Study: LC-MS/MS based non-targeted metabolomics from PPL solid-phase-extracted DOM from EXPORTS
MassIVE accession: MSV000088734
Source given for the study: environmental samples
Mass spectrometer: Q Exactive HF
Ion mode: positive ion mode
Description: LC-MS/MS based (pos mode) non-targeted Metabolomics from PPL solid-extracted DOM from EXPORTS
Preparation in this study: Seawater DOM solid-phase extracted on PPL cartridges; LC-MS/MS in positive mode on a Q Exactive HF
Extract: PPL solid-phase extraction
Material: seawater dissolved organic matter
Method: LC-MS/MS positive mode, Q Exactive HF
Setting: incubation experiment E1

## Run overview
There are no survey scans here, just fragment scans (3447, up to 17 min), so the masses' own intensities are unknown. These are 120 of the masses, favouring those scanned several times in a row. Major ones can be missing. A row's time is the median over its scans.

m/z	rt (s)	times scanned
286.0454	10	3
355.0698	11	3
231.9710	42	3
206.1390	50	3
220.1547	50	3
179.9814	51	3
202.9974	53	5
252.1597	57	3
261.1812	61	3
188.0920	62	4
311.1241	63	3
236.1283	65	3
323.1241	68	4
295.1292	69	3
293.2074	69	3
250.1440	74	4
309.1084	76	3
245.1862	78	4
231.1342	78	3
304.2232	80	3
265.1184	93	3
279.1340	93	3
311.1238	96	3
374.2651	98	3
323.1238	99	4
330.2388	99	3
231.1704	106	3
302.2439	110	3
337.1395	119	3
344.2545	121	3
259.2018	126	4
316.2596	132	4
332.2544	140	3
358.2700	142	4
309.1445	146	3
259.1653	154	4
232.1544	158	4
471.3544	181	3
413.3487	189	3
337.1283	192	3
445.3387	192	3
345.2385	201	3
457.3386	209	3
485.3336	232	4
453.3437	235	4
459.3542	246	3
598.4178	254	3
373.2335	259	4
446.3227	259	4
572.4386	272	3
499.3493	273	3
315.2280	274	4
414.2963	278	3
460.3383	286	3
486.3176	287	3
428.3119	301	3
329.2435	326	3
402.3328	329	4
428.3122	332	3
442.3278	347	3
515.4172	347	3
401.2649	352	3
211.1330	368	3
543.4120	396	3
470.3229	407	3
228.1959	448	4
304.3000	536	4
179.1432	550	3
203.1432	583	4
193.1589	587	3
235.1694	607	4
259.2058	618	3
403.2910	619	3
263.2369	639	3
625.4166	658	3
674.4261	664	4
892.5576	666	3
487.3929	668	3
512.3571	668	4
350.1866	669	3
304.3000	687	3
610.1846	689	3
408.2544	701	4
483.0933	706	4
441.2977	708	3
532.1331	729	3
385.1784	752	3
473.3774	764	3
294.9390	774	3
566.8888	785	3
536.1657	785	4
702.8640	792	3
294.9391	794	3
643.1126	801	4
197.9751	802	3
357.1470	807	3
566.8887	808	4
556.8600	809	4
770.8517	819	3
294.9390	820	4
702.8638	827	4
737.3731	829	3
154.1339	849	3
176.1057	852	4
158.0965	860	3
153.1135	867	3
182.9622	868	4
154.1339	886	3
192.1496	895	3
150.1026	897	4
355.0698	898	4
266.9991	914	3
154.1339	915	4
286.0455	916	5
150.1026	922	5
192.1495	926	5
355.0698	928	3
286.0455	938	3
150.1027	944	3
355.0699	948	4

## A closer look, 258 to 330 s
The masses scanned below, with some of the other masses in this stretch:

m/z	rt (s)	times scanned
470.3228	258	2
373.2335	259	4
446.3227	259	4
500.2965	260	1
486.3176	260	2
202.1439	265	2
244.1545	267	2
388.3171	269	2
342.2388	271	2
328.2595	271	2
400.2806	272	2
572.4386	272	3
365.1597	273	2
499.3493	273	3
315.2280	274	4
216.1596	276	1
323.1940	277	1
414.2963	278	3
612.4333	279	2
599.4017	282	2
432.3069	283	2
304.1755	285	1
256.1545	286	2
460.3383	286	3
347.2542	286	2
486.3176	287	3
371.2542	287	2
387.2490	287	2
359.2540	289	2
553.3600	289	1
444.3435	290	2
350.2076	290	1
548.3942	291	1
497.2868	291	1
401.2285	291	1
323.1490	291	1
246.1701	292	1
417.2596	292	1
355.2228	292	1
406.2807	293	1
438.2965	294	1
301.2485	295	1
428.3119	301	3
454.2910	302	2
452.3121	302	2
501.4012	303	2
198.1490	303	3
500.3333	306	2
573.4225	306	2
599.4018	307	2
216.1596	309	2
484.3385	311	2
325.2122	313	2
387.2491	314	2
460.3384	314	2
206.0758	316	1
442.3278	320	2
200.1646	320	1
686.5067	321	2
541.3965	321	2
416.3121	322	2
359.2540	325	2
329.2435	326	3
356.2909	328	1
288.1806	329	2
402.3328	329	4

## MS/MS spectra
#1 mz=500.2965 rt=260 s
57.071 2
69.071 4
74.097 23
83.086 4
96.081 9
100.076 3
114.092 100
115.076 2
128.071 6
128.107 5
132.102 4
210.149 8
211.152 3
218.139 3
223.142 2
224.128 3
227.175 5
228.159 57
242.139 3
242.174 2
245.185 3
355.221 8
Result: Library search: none. Ranked ion formulas (unconfirmed): C24H42N3O8+, score 0.27. By mass alone: 128.071 C6H10NO2+, 114.092 C6H12NO+, 96.081 C6H10N+, 74.097 C4H12N+.

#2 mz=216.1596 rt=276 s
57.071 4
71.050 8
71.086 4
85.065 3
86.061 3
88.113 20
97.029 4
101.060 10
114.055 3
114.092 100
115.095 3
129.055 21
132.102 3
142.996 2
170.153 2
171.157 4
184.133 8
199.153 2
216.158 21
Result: C11H22NO3+; most likely C11H21NO3 as [M+H]+. No structure assigned. Likely class: Fatty Acyls.
Ranked candidates for C11H21NO3 [M+H]+:
- 6-(3-methylbutanoylamino)hexanoic acid, CC(C)CC(=O)NCCCCCC(=O)O, p=0.07
- 6-(pentanoylamino)hexanoic acid, CCCCC(=O)NCCCCCC(=O)O, p=0.05
- 4-methyl-5-(2-methylbutanoylamino)pentanoic acid, CCC(C)C(=O)NCC(C)CCC(=O)O, p=0.03
- none of these, p=0.85
Peaks:
- m/z 216.158 precursor
- m/z 184.133 C10H18NO2+ (CH4O lost)
- m/z 129.055 C6H9O3+ (C5H13N lost)
- m/z 114.092 C6H12NO+ (C5H10O2 lost)
- m/z 101.060 C5H9O2+ (C6H13NO lost)
- m/z 97.029 C5H5O2+
- m/z 88.113 C5H14N+ (C6H8O3 lost)
- m/z 71.050 C4H7O+ (C7H15NO2 lost)
- m/z 57.071 C4H9+ (C7H13NO3 lost)

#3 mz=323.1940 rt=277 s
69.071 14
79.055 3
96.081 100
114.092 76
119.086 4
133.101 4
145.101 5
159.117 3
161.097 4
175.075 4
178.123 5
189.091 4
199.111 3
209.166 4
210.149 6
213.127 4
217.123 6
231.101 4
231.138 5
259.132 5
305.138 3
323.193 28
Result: C15H28N2NaO4+; most likely C15H28N2O4 as [M+Na]+. No structure assigned. This ion alone may not settle the call.
Peaks:
- m/z 323.193 precursor
- m/z 231.138 C15H19O2+
- m/z 217.123 C14H17O2+
- m/z 210.149 C12H20NO2+ (C3H8NNaO2 lost)
- m/z 209.166 C12H21N2O+ (C3H7NaO3 lost)
- m/z 189.091 C12H13O2+
- m/z 178.123 C11H16NO+
- m/z 161.097 C11H13O+
- m/z 145.101 C11H13+
- m/z 114.092 C6H12NO+
- m/z 96.081 C6H10N+
- m/z 69.071 C5H9+

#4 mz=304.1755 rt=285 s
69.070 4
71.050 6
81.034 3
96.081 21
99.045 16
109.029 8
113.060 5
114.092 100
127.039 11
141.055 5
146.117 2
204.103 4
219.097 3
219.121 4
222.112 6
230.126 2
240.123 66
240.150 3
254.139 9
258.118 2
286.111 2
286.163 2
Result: C14H26NO6+; most likely C14H25NO6 as [M+H]+. No structure assigned. Likely class: Fatty Acyls.
Peaks:
- m/z 254.139 C13H20NO4+
- m/z 240.123 C12H18NO4+
- m/z 141.055 C7H9O3+ (C7H17NO3 lost)
- m/z 127.039 C6H7O3+ (C8H19NO3 lost)
- m/z 114.092 C6H12NO+ (C8H14O5 lost)
- m/z 113.060 C6H9O2+ (C8H17NO4 lost)
- m/z 109.029 C6H5O2+
- m/z 99.045 C5H7O2+
- m/z 96.081 C6H10N+
- m/z 71.050 C4H7O+

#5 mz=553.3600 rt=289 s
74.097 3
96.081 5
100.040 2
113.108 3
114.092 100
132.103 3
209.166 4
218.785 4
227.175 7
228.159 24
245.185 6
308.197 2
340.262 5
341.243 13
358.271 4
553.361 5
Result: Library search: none. Ranked ion formulas (unconfirmed): C28H49N4O7+, score 0.55. Top candidate: [M+H]+ of C28H48N4O7. Assuming C28H49N4O7+: assigned ions: 358.271 C18H36N3O4+, 341.243 C18H33N2O4+, 228.159 C12H22NO3+, 227.175 C12H23N2O2+, 114.092 C6H12NO+, 96.081 C6H10N+.

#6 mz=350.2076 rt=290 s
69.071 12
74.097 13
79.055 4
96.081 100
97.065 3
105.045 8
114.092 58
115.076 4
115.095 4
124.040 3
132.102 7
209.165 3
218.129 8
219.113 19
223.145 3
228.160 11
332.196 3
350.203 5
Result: C18H28N3O4+; most likely C18H27N3O4 as [M+H]+. No structure assigned. Likely class: Pyridines and derivatives.
Ranked candidates for C18H27N3O4 [M+H]+:
- O=C(O)CCCCCNC(=O)CCCCCNC(=O)c1ccccn1 (in silico), p=0.21
- none of these, p=0.79
Peaks:
- m/z 228.160 C12H22NO3+ (C6H6N2O lost)
- m/z 219.113 C12H15N2O2+ (C6H13NO2 lost)
- m/z 218.129 C12H16N3O+ (C6H12O3 lost)
- m/z 132.102 C6H14NO2+
- m/z 115.076 C6H11O2+
- m/z 114.092 C6H12NO+
- m/z 105.045 C6H5N2+
- m/z 96.081 C6H10N+
- m/z 74.097 C4H12N+
- m/z 69.071 C5H9+

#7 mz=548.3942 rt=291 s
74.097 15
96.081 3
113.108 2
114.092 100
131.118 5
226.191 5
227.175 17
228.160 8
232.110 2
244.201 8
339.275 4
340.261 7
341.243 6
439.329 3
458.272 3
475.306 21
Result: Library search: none. Formula: undetermined. By mass alone: 114.092 C6H12NO+, 74.097 C4H12N+.

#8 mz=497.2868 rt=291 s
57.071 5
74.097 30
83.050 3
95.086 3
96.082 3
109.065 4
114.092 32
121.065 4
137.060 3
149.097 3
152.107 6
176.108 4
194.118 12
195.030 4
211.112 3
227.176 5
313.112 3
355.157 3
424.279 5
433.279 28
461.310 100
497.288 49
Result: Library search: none. Formula: undetermined. By mass alone: 152.107 C9H14NO+, 114.092 C6H12NO+, 74.097 C4H12N+.

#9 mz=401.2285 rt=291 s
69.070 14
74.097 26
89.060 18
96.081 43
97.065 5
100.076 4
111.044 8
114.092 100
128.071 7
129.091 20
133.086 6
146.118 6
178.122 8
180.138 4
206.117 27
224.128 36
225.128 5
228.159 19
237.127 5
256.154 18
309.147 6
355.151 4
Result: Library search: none. Formula: undetermined. By mass alone: 146.118 C7H16NO2+, 129.091 C7H13O2+, 128.071 C6H10NO2+, 114.092 C6H12NO+, 111.044 C6H7O2+, 97.065 C6H9O+, 96.081 C6H10N+, 89.060 C4H9O2+, 74.097 C4H12N+, 69.070 C5H9+.

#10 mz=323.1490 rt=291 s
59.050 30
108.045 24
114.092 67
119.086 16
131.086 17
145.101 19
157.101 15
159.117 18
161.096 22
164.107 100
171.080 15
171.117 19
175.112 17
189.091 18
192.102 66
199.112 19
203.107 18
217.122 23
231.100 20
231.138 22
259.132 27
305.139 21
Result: Composition C17H23O6+; not identified further.
Ranked candidates for C17H22O6 [M+H]+:
- CC(=O)OC1C(O)C2OC3C=C(C)CCC3(C=O)C1(C)C21CO1, p=0.32
- C=C1C=CC2(O)C1C1OC(=O)C(C)C1C(OC(C)=O)CC2(C)O, p=0.09
- CC(=O)OC1CC(C)(O)C2CC(=O)C(C)=C2C2OC(=O)C(C)C12, p=0.04
- none of these, p=0.55
Peaks:
- m/z 305.139 C17H21O5+ (H2O lost)
- m/z 231.138 C15H19O2+ (C2H4O4 lost)
- m/z 217.122 C14H17O2+ (C3H6O4 lost)
- m/z 203.107 C13H15O2+ (C4H8O4 lost)
- m/z 199.112 C14H15O+ (C3H8O5 lost)
- m/z 189.091 C12H13O2+ (C5H10O4 lost)
- m/z 175.112 C12H15O+ (C5H8O5 lost)
- m/z 171.117 C13H15+ (C4H8O6 lost)
- m/z 171.080 C12H11O+ (C5H12O5 lost)
- m/z 161.096 C11H13O+ (C6H10O5 lost)
- m/z 159.117 C12H15+ (C5H8O6 lost)
- m/z 145.101 C11H13+ (C6H10O6 lost)
- m/z 131.086 C10H11+ (C7H12O6 lost)
- m/z 119.086 C9H11+
- m/z 59.050 C3H7O+

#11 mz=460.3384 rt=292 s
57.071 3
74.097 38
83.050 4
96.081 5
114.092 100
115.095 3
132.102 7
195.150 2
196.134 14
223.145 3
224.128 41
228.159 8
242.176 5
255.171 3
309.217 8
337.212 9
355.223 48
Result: C23H46N3O6+; most likely C23H42N2O6 as [M+NH4]+. No structure assigned. This scan alone may not settle the call.
Peaks:
- m/z 242.176 C13H24NO3+
- m/z 224.128 C12H18NO3+
- m/z 196.134 C11H18NO2+
- m/z 132.102 C6H14NO2+
- m/z 114.092 C6H12NO+
- m/z 96.081 C6H10N+
- m/z 83.050 C5H7O+
- m/z 74.097 C4H12N+

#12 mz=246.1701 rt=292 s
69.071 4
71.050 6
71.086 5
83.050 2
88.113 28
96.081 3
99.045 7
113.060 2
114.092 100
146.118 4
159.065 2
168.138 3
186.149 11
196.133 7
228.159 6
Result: Composition C12H24NO4+; not identified further.
Peaks:
- m/z 228.159 C12H22NO3+ (H2O lost)
- m/z 196.133 C11H18NO2+
- m/z 186.149 C10H20NO2+ (C2H4O2 lost)
- m/z 114.092 C6H12NO+ (C6H12O3 lost)
- m/z 99.045 C5H7O2+ (C7H17NO2 lost)
- m/z 88.113 C5H14N+ (C7H10O4 lost)
- m/z 71.086 C5H11+ (C7H13NO4 lost)
- m/z 71.050 C4H7O+ (C8H17NO3 lost)
- m/z 69.071 C5H9+ (C7H15NO4 lost)

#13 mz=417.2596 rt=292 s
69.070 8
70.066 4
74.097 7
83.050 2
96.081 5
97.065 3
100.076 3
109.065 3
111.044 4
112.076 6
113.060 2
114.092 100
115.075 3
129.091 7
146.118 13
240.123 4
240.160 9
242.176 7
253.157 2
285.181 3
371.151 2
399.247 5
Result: C20H37N2O7+; most likely C20H36N2O7 as [M+H]+. No structure assigned.
Peaks:
- m/z 242.176 C13H24NO3+ (C7H13NO4 lost)
- m/z 240.160 C13H22NO3+ (C7H15NO4 lost)
- m/z 240.123 C12H18NO4+ (C8H19NO3 lost)
- m/z 146.118 C7H16NO2+
- m/z 129.091 C7H13O2+
- m/z 114.092 C6H12NO+
- m/z 112.076 C6H10NO+
- m/z 96.081 C6H10N+
- m/z 74.097 C4H12N+
- m/z 69.070 C5H9+

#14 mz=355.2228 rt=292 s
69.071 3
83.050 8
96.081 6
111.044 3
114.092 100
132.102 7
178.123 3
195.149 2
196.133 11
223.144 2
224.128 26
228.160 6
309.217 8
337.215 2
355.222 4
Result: Composition C18H31N2O5+; not identified further. Likely class: Fatty Acyls.
Peaks:
- m/z 355.222 precursor
- m/z 309.217 C17H29N2O3+ (CH2O2 lost)
- m/z 228.160 C12H22NO3+ (C6H9NO2 lost)
- m/z 224.128 C12H18NO3+ (C6H13NO2 lost)
- m/z 196.133 C11H18NO2+ (C7H13NO3 lost)
- m/z 132.102 C6H14NO2+
- m/z 114.092 C6H12NO+
- m/z 96.081 C6H10N+
- m/z 83.050 C5H7O+

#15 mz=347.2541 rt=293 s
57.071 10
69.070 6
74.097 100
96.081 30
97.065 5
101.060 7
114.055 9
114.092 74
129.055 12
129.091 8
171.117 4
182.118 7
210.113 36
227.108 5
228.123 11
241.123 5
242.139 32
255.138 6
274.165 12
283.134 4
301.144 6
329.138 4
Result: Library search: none. Ranked ion formulas (unconfirmed): C17H35N2O5+, score 0.36. By mass alone: 129.091 C7H13O2+, 129.055 C6H9O3+, 114.092 C6H12NO+, 114.055 C5H8NO2+, 101.060 C5H9O2+, 97.065 C6H9O+, 96.081 C6H10N+, 74.097 C4H12N+, 69.070 C5H9+.

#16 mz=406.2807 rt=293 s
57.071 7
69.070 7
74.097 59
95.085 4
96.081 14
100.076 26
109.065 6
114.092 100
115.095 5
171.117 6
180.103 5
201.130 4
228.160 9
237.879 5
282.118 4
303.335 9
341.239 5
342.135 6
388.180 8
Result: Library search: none. Ranked ion formulas (unconfirmed): C20H40NO7+, score 0.69. Assuming C20H40NO7+: fragment formulas: 228.160 C12H22NO3+, 180.103 C10H14NO2+, 171.117 C13H15+, 109.065 C7H9O+, 95.085 C7H11+, 69.070 C5H9+, 57.071 C4H9+.

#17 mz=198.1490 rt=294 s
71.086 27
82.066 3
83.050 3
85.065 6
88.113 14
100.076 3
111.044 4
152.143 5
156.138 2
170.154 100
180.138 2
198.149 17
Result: Composition C11H20NO2+; not identified further.
Peaks:
- m/z 198.149 precursor
- m/z 170.154 C10H20NO+ (CO lost)
- m/z 152.143 C10H18N+ (CH2O2 lost)
- m/z 88.113 C5H14N+ (C6H6O2 lost)
- m/z 85.065 C5H9O+ (C6H11NO lost)
- m/z 71.086 C5H11+ (C6H9NO2 lost)

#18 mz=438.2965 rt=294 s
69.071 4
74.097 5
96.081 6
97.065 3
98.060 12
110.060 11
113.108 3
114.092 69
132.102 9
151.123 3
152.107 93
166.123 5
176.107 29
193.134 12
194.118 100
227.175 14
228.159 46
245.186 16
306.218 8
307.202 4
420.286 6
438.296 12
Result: C23H40N3O5+; most likely C23H39N3O5 as [M+H]+. No structure assigned.
Peaks:
- m/z 438.296 precursor
- m/z 420.286 C23H38N3O4+ (H2O lost)
- m/z 307.202 C17H27N2O3+ (C6H13NO2 lost)
- m/z 306.218 C17H28N3O2+ (C6H12O3 lost)
- m/z 245.186 C12H25N2O3+ (C11H15NO2 lost)
- m/z 228.159 C12H22NO3+
- m/z 227.175 C12H23N2O2+
- m/z 194.118 C11H16NO2+
- m/z 193.134 C11H17N2O+
- m/z 176.107 C11H14NO+
- m/z 166.123 C10H16NO+
- m/z 152.107 C9H14NO+
- m/z 132.102 C6H14NO2+
- m/z 114.092 C6H12NO+
- m/z 110.060 C6H8NO+
- m/z 98.060 C5H8NO+
- m/z 96.081 C6H10N+
- m/z 74.097 C4H12N+

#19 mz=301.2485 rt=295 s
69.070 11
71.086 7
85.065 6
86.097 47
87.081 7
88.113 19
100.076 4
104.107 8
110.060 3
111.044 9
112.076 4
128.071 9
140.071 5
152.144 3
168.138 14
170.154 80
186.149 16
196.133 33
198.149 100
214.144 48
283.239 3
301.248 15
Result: Composition C16H33N2O3+; not identified further. Likely class: Fatty Acyls.
Peaks:
- m/z 301.248 precursor
- m/z 214.144 C11H20NO3+ (C5H13N lost)
- m/z 198.149 C11H20NO2+ (C5H13NO lost)
- m/z 186.149 C10H20NO2+ (C6H13NO lost)
- m/z 170.154 C10H20NO+ (C6H13NO2 lost)
- m/z 168.138 C10H18NO+ (C6H15NO2 lost)
- m/z 140.071 C7H10NO2+
- m/z 128.071 C6H10NO2+ (C10H23NO lost)
- m/z 111.044 C6H7O2+
- m/z 104.107 C5H14NO+ (C11H19NO2 lost)
- m/z 100.076 C5H10NO+
- m/z 88.113 C5H14N+
- m/z 87.081 C5H11O+
- m/z 86.097 C5H12N+
- m/z 85.065 C5H9O+
- m/z 71.086 C5H11+
- m/z 69.070 C5H9+

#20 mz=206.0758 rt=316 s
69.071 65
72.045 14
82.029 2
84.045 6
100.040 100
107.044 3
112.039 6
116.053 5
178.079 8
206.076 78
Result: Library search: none. Formula: undetermined. By mass alone: 100.040 C4H6NO2+.

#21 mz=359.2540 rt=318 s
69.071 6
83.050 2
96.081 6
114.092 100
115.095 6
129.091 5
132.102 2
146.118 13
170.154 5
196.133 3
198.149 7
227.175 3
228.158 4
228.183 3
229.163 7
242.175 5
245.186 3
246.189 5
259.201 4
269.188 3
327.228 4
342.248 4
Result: C18H35N2O5+; most likely C18H34N2O5 as [M+H]+. No structure assigned.
Peaks:
- m/z 242.175 C13H24NO3+ (C5H11NO2 lost)
- m/z 198.149 C11H20NO2+ (C7H15NO3 lost)
- m/z 170.154 C10H20NO+ (C8H15NO4 lost)
- m/z 146.118 C7H16NO2+
- m/z 129.091 C7H13O2+
- m/z 114.092 C6H12NO+
- m/z 96.081 C6H10N+
- m/z 69.071 C5H9+

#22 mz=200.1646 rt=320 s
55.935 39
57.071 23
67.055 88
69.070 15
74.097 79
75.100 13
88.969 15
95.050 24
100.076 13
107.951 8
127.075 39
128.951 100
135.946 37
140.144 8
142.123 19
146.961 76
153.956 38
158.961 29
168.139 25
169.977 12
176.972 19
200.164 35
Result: Best ion formula, uncertain: C11H22NO2+. This spectrum alone may not be enough to confirm it.

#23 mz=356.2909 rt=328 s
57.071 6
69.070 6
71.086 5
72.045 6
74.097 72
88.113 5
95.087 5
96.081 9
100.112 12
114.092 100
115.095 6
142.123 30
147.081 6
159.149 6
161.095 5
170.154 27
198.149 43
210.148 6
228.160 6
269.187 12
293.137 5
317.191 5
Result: Best ion formula, uncertain: C19H38N3O3+.
Peaks:
- m/z 269.187 C14H25N2O3+ (C5H13N lost)
- m/z 228.160 C12H22NO3+ (C7H16N2 lost)
- m/z 198.149 C11H20NO2+ (C8H18N2O lost)
- m/z 170.154 C10H20NO+ (C9H18N2O2 lost)
- m/z 159.149 C8H19N2O+ (C11H19NO2 lost)
- m/z 147.081 C10H11O+
- m/z 142.123 C8H16NO+
- m/z 114.092 C6H12NO+
- m/z 100.112 C6H14N+
- m/z 96.081 C6H10N+
- m/z 95.087 C7H11+
- m/z 88.113 C5H14N+
- m/z 74.097 C4H12N+
- m/z 72.045 C3H6NO+
- m/z 71.086 C5H11+
- m/z 69.070 C5H9+
- m/z 57.071 C4H9+

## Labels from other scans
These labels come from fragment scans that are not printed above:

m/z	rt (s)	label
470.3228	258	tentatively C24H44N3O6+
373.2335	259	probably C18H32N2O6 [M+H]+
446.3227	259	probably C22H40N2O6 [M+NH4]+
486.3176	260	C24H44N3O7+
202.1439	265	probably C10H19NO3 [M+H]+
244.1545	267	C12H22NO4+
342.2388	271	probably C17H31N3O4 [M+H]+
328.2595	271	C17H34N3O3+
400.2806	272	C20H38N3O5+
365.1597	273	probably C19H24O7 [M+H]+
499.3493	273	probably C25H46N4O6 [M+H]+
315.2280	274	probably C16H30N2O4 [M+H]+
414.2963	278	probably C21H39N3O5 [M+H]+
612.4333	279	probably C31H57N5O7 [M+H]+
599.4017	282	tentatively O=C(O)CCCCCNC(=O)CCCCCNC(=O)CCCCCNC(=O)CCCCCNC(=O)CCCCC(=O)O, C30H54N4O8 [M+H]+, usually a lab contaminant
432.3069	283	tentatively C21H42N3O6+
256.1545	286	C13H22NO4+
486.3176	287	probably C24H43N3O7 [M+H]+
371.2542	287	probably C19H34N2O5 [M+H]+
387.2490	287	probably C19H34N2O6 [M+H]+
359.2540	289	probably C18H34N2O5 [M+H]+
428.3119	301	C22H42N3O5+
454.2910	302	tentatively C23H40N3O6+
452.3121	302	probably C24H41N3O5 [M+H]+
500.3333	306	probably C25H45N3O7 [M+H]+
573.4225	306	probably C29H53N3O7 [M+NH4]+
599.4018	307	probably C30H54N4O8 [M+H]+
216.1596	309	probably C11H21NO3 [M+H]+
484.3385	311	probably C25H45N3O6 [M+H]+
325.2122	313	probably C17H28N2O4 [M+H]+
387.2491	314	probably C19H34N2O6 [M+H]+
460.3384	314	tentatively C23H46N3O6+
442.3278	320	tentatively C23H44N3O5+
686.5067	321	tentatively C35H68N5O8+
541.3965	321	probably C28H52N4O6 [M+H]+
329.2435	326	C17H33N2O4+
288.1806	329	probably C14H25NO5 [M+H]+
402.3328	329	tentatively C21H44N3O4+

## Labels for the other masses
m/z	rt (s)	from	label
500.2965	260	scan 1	unassigned
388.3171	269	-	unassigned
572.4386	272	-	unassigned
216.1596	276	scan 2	probably C11H21NO3 [M+H]+
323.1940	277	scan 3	probably C15H28N2O4 [M+Na]+
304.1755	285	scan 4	probably C14H25NO6 [M+H]+
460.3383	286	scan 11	probably C23H42N2O6 [M+NH4]+
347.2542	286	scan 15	unassigned
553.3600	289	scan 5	unassigned
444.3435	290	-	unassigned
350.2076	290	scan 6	probably C18H27N3O4 [M+H]+
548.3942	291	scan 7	unassigned
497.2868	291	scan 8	unassigned
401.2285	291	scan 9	unassigned
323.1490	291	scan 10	C17H23O6+
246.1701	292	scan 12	C12H24NO4+
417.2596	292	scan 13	probably C20H36N2O7 [M+H]+
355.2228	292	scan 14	C18H31N2O5+
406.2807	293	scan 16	unassigned
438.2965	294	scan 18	probably C23H39N3O5 [M+H]+
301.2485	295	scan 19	C16H33N2O3+
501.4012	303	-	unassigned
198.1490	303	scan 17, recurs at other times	C11H20NO2+ (perhaps background, or a peak's tail)
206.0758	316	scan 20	unassigned
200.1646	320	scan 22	tentatively C11H22NO2+
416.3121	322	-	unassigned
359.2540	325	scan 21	probably C18H34N2O5 [M+H]+
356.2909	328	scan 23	tentatively C19H38N3O3+